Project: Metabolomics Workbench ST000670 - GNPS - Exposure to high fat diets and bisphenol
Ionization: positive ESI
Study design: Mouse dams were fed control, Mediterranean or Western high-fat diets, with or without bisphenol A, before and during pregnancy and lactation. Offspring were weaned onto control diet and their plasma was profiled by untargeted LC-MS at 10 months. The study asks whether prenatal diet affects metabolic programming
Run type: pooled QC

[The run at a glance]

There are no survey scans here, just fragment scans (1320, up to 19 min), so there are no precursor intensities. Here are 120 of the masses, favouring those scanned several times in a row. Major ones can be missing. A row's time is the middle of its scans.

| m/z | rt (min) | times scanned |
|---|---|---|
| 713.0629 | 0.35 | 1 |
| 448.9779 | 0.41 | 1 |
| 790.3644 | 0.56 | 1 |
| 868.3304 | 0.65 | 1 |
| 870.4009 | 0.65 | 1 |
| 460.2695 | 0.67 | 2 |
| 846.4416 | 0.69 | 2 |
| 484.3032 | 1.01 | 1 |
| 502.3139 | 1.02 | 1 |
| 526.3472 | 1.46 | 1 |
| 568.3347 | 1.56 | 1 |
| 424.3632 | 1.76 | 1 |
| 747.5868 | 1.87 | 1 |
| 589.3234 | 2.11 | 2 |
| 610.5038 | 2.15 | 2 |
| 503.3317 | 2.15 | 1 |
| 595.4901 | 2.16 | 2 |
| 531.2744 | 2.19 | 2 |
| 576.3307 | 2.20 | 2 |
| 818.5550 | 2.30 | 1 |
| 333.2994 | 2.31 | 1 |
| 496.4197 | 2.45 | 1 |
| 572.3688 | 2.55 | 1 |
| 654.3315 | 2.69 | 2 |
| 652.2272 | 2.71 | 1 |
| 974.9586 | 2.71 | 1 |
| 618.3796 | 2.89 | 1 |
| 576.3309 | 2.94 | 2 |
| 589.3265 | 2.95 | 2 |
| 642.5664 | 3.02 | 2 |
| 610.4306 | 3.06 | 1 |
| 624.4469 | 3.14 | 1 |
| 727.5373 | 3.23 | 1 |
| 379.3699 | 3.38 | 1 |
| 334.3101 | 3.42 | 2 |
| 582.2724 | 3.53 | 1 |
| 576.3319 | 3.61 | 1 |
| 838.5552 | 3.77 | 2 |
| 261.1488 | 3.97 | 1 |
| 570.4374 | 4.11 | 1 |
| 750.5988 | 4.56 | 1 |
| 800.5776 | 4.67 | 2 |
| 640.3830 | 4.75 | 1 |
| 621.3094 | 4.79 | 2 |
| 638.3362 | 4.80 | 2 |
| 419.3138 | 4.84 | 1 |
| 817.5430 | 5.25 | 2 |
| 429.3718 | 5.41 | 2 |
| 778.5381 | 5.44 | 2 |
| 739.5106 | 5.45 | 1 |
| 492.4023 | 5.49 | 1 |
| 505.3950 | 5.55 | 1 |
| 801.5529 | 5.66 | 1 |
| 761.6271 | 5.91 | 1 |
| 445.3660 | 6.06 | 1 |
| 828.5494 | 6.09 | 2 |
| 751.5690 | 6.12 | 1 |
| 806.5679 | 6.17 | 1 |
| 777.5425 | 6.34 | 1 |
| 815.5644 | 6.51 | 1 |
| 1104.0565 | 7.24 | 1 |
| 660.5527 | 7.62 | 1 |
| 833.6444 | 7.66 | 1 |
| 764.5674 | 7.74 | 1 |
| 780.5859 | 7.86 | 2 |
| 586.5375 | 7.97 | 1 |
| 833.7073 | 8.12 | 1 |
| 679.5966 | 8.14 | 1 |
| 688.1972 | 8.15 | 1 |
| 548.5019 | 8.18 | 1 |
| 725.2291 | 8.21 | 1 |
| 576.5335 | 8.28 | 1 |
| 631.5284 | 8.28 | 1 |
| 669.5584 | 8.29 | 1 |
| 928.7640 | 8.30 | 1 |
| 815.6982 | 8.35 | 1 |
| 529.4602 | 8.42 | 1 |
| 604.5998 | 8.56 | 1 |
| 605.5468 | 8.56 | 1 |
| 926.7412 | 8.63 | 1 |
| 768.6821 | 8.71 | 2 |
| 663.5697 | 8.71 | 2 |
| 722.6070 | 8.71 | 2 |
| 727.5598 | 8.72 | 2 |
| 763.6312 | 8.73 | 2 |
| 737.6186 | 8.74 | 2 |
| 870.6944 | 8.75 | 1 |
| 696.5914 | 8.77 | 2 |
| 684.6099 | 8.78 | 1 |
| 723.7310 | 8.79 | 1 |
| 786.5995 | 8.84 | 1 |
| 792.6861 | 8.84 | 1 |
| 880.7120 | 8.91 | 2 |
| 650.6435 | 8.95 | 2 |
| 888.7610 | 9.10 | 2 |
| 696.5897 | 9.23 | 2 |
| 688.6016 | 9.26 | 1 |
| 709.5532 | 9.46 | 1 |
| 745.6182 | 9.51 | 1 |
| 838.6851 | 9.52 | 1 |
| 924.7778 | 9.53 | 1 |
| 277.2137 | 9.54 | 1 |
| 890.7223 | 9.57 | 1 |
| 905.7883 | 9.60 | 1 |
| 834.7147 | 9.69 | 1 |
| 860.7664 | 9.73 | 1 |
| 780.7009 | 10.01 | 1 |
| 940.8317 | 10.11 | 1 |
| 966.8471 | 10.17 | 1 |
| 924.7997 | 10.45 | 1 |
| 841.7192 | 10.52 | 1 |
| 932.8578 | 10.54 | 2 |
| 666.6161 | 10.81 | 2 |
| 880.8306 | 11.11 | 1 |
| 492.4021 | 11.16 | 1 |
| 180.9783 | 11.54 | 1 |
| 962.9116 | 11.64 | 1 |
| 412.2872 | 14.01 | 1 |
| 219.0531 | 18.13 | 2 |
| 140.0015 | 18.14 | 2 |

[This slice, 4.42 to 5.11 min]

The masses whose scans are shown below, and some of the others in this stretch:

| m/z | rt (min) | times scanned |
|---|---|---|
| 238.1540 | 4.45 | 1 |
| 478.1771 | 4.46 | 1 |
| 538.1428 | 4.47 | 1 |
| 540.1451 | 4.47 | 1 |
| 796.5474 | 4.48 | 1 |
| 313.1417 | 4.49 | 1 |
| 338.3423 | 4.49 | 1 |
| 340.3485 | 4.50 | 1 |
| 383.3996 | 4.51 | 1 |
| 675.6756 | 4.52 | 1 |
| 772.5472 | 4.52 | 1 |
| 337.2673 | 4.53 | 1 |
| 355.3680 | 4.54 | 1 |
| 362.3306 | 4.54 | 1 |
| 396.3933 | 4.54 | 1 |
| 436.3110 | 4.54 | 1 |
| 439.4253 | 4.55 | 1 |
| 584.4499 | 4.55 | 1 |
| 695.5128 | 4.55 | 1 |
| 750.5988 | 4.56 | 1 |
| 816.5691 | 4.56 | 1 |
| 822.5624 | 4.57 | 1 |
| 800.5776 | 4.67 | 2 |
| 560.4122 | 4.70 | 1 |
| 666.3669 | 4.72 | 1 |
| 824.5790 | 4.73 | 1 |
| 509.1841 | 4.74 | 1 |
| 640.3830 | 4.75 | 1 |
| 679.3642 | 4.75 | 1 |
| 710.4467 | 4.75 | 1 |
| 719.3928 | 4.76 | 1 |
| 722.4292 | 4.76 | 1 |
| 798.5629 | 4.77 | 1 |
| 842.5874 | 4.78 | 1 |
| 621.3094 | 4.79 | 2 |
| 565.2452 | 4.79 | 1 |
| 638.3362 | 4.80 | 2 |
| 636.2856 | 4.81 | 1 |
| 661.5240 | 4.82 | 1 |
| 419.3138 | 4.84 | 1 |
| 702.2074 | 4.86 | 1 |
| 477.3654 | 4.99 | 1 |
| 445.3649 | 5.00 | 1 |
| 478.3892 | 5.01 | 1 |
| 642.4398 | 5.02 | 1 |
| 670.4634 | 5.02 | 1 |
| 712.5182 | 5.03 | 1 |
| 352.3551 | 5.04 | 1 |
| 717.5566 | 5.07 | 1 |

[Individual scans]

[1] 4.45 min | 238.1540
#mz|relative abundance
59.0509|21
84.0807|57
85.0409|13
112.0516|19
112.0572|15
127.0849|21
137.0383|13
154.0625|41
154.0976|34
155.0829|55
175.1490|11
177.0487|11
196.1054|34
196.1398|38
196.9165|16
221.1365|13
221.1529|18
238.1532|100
By mass alone: 84.0807 C5H10N+. Possible markers: 84.0807 (lysine or pipecolate immonium).

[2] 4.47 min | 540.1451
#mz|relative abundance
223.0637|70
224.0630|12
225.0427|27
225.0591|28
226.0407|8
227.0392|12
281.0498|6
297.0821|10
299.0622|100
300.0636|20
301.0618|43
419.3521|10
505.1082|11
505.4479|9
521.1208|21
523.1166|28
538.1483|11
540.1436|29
Likely siloxane background ion.

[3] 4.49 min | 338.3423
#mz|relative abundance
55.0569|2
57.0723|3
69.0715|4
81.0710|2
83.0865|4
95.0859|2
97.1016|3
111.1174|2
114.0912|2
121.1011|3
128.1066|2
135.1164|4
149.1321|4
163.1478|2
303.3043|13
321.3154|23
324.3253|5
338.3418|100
A weak lead: FA 22:1 amide, C22H43NO, [M+H]+.
Fragment ions: 83.0865 = C6H11+; 95.0859 = C7H11+; 97.1016 = C7H13+; 111.1174 = C8H15+; 114.0912 = C6H12NO+; 121.1011 = C9H13+; 128.1066 = C7H14NO+; 135.1164 = C10H15+; 149.1321 = C11H17+; 163.1478 = C12H19+; 303.3043 = C22H39+ (loss of H2O + NH3); 321.3154 = C22H41O+ (loss of NH3); 324.3253 = C21H42NO+ (loss of CH2); 338.3418 = C22H44NO+ (precursor)

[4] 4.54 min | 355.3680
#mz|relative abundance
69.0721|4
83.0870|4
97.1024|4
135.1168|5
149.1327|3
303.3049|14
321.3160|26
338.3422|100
Comes out with scan 3, and together they fit one molecule, C22H43NO, as [M+H]+ there and [M+NH4]+ here. So this ion is probably C22H47N2O+.
Fragment ions: 135.1168 = C10H15+; 338.3422 = C22H44NO+ (loss of NH3)

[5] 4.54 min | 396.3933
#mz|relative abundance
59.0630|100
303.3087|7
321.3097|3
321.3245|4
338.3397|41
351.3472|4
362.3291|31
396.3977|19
Best ion formula, uncertain: C24H50N3O+. Another ion of the same compound would help confirm this. Some main peaks are unassigned, so the spectrum may be mixed.

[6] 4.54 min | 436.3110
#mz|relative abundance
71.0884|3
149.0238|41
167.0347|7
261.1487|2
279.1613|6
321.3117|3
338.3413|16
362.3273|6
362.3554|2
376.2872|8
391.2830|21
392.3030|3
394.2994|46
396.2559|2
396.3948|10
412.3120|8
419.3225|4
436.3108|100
Best ion formula, uncertain: C29H43NP+. May be an in-source fragment.

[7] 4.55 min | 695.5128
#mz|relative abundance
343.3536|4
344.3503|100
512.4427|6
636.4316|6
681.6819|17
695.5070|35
Best ion formula, uncertain: C37H73N2NaO6P+. Another ion of the same compound would help confirm this.

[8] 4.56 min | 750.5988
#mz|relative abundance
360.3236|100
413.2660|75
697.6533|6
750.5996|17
Tentative formulas, best first: C41H85NO8P+, score 0.32.

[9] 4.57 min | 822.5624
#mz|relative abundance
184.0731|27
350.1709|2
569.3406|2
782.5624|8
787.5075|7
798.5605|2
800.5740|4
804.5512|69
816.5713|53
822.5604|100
Likely the lipid PC 38:6;O (C46H80NO9P, [M+H]+). A better scan would help confirm this.
Fragment ions: 184.0731 = C5H15NO4P+; 804.5512 = C46H79NO8P+ (loss of H2O); 822.5604 = C46H81NO9P+ (precursor)

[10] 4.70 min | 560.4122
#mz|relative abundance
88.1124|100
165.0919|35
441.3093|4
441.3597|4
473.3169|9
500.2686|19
Tentative formulas, best first: C30H58NO8+, score 0.10; C34H58NO3S+, score 0.09. By mass alone: 88.1124 C5H14N+.

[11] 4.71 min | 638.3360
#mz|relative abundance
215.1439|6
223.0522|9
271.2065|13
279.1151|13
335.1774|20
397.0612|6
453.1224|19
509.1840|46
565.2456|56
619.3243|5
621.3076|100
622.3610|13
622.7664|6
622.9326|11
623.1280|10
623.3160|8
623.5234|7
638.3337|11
Best ion formula, uncertain: C33H54NO7P2+.
Fragment ions: 215.1439 = C15H19O+; 223.0522 = C11H12O3P+; 271.2065 = C19H27O+; 279.1151 = C15H20O3P+; 335.1774 = C19H28O3P+; 397.0612 = C17H19O7P2+; 453.1224 = C21H27O7P2+; 509.1840 = C25H35O7P2+; 565.2456 = C29H43O7P2+ (loss of C4H11N); 621.3076 = C33H51O7P2+ (loss of NH3); 638.3337 = C33H54NO7P2+ (precursor)
Possible structures for C33H50O7P2 [M+NH4]+ (probability): 0.39 CC(C)(C)c1ccc(OP2OCC3(CO2)COP(=O)(Oc2ccc(C(C)(C)C)cc2C(C)(C)C)OC3)c(C(C)(C)C)c1; 0.61 not listed

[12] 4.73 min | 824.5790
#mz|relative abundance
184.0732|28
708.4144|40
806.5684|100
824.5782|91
Best ion formula, uncertain: C46H83NO9P+.
Fragment ions: 184.0732 = C5H15NO4P+; 806.5684 = C46H81NO8P+ (loss of H2O); 824.5782 = C46H83NO9P+ (precursor)

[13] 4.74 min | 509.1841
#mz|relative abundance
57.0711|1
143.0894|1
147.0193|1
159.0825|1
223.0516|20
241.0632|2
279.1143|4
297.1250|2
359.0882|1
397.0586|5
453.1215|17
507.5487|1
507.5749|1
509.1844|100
Likely metal adduct ion.

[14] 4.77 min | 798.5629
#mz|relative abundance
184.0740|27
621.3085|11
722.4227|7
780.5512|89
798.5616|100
Likely formula C44H80NO9P ([M+H]+, ion C44H81NO9P+). Likely class: Glycerophospholipids.
Fragment ions: 184.0740 = C5H15NO4P+; 780.5512 = C44H79NO8P+ (loss of H2O); 798.5616 = C44H81NO9P+ (precursor)

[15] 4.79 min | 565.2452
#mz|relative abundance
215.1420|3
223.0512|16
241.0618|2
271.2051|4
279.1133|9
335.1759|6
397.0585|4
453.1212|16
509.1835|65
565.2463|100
Best ion formula, uncertain: C29H43O7P2+.
Fragment ions: 271.2051 = C19H27O+; 397.0585 = C17H19O7P2+; 453.1212 = C21H27O7P2+; 509.1835 = C25H35O7P2+ (loss of C4H8); 565.2463 = C29H43O7P2+ (precursor)

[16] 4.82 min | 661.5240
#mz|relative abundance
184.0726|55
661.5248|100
Likely formula C36H73N2O6P ([M+H]+, ion C36H74N2O6P+). Likely class: Sphingolipids.
Fragment ions: 184.0726 = C5H15NO4P+; 661.5248 = C36H74N2O6P+ (precursor)

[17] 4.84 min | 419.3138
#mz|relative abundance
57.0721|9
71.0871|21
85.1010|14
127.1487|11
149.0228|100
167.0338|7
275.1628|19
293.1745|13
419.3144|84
[M+H]+ of C26H42O4; probably Diisononyl phthalate, CC(C)CCCCCCOC(=O)c1ccccc1C(=O)OCCCCCCC(C)C or a near isomer. Likely class: Benzene and substituted derivatives.
Fragment ions: 85.1010 = C6H13+; 127.1487 = C9H19+; 149.0228 = C8H5O3+; 167.0338 = C8H7O4+; 275.1628 = C17H23O3+; 293.1745 = C17H25O4+; 419.3144 = C26H43O4+ (precursor)

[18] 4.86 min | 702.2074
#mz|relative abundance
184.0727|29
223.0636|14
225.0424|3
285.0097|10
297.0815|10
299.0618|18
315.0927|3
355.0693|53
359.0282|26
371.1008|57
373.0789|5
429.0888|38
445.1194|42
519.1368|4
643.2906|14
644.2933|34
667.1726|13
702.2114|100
Likely siloxane background ion.

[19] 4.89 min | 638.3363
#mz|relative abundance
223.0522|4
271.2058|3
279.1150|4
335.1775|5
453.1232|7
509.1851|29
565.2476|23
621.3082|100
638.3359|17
Best ion formula, uncertain: C33H54NO7P2+.
Fragment ions: 279.1150 = C15H20O3P+; 335.1775 = C19H28O3P+; 453.1232 = C21H27O7P2+; 509.1851 = C25H35O7P2+; 565.2476 = C29H43O7P2+ (loss of C4H11N); 621.3082 = C33H51O7P2+ (loss of NH3); 638.3359 = C33H54NO7P2+ (precursor)
Possible structures for C33H50O7P2 [M+NH4]+ (probability): 0.39 CC(C)(C)c1ccc(OP2OCC3(CO2)COP(=O)(Oc2ccc(C(C)(C)C)cc2C(C)(C)C)OC3)c(C(C)(C)C)c1; 0.61 not listed

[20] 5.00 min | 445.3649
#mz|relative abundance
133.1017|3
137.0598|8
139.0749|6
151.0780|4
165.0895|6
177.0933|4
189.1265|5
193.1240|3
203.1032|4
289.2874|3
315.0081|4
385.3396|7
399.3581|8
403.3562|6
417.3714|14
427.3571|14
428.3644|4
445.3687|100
Best ion formula, uncertain: C29H49O3+. A better scan would help confirm this.

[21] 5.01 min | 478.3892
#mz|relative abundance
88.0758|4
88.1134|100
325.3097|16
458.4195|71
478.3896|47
Best ion formula, uncertain: C29H52NO4+. A better scan would help confirm this.

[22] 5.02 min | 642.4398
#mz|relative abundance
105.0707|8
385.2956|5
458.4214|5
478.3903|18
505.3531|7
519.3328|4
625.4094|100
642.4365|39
Best ion formula, uncertain: C38H60NO7+.
Fragment ions: 105.0707 = C8H9+; 385.2956 = C22H41O5+; 478.3903 = C29H52NO4+; 505.3531 = C30H49O6+; 519.3328 = C30H47O7+; 625.4094 = C38H57O7+ (loss of NH3); 642.4365 = C38H60NO7+ (precursor)
Possible structures for C38H56O7 [M+NH4]+ (probability): 0.10 CCCCCCCCCCCCCCCC(=O)OCC(O)C1OC(c2ccc(C)cc2)OC2COC(c3ccc(C)cc3)OC21 (in silico); 0.90 not listed

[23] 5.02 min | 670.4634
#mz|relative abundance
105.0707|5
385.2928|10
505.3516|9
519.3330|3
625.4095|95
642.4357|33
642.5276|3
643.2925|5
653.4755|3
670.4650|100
Precursor loses C2H4 to 642.4357, C2H7N to 625.4095. By mass alone: 105.0707 C8H9+.

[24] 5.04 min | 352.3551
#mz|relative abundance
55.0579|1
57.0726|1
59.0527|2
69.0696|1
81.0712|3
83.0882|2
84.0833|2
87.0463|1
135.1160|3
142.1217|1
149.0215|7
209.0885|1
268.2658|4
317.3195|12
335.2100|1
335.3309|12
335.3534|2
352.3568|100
Precursor loses NH3 to 335.3309, H2O + NH3 to 317.3195. By mass alone: 69.0696 C5H9+.

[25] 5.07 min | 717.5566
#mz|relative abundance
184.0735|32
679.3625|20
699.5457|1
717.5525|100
Best ion formula, uncertain: C39H78N2O7P+. A better scan would help confirm this.
Fragment ions: 184.0735 = C5H15NO4P+; 717.5525 = C39H78N2O7P+ (precursor)

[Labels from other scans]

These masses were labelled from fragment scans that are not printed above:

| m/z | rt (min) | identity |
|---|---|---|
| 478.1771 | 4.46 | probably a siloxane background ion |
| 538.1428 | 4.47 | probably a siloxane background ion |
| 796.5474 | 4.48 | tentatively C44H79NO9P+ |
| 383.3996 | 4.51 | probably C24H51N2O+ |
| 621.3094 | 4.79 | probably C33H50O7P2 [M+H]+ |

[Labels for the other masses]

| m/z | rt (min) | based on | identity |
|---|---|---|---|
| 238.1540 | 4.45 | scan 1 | unknown |
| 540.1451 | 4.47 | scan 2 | probably a siloxane background ion |
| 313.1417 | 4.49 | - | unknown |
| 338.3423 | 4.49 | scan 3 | tentatively FA 22:1 amide, C22H43NO [M+H]+, usually a lab contaminant |
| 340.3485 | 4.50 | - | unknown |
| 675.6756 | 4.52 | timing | probably [2M+H]+ of the molecule that gives 338.3423 (tentatively FA 22:1 amide), usually a lab contaminant |
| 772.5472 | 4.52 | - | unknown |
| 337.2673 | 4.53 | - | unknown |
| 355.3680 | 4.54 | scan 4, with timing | probably [M+NH4]+ of the molecule that gives 338.3423 (tentatively FA 22:1 amide), usually a lab contaminant |
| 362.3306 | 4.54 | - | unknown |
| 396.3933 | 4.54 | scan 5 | tentatively C24H50N3O+ (the spectrum may be mixed) |
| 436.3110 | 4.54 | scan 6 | tentatively C29H43NP+ |
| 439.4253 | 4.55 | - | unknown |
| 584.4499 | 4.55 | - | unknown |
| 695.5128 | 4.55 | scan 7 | tentatively C37H73N2NaO6P+ |
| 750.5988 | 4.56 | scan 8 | unknown |
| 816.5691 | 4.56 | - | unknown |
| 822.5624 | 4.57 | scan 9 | likely PC 38:6;O, C46H80NO9P [M+H]+ |
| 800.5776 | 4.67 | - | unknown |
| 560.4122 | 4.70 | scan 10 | unknown |
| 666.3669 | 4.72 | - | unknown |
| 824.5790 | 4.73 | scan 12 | tentatively C46H83NO9P+ |
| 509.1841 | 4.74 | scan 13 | probably a metal adduct ion |
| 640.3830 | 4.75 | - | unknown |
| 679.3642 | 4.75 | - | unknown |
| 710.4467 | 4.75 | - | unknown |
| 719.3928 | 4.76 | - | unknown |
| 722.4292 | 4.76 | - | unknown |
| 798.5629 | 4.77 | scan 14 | probably C44H80NO9P [M+H]+ |
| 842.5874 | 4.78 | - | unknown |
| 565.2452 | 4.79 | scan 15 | tentatively C29H43O7P2+ |
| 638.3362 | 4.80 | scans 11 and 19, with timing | probably [M+NH4]+ of the molecule that gives 621.3094 (C33H50O7P2) |
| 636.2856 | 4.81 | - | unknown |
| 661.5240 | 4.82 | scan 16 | probably C36H73N2O6P [M+H]+ |
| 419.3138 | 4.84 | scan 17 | likely Diisononyl phthalate or an isomer, C26H42O4 [M+H]+, usually a lab contaminant |
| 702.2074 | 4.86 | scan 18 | probably a siloxane background ion |
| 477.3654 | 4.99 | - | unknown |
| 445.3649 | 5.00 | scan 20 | tentatively C29H49O3+ |
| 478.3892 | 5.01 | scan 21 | tentatively C29H52NO4+ |
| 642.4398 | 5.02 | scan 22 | tentatively C38H60NO7+ |
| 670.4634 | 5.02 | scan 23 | unknown |
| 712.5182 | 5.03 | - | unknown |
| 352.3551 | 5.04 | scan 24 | unknown |
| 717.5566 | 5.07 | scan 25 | tentatively C39H78N2O7P+ |

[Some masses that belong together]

- At 4.49 min, 3 masses probably come from one molecule, tentatively FA 22:1 amide (C22H43NO), usually a lab contaminant: 338.3423 [M+H]+, 355.3680 [M+NH4]+ and 675.6756 [2M+H]+.
- At 4.79 min, 2 masses probably come from one molecule, C33H50O7P2: 621.3094 [M+H]+ and 638.3362 [M+NH4]+.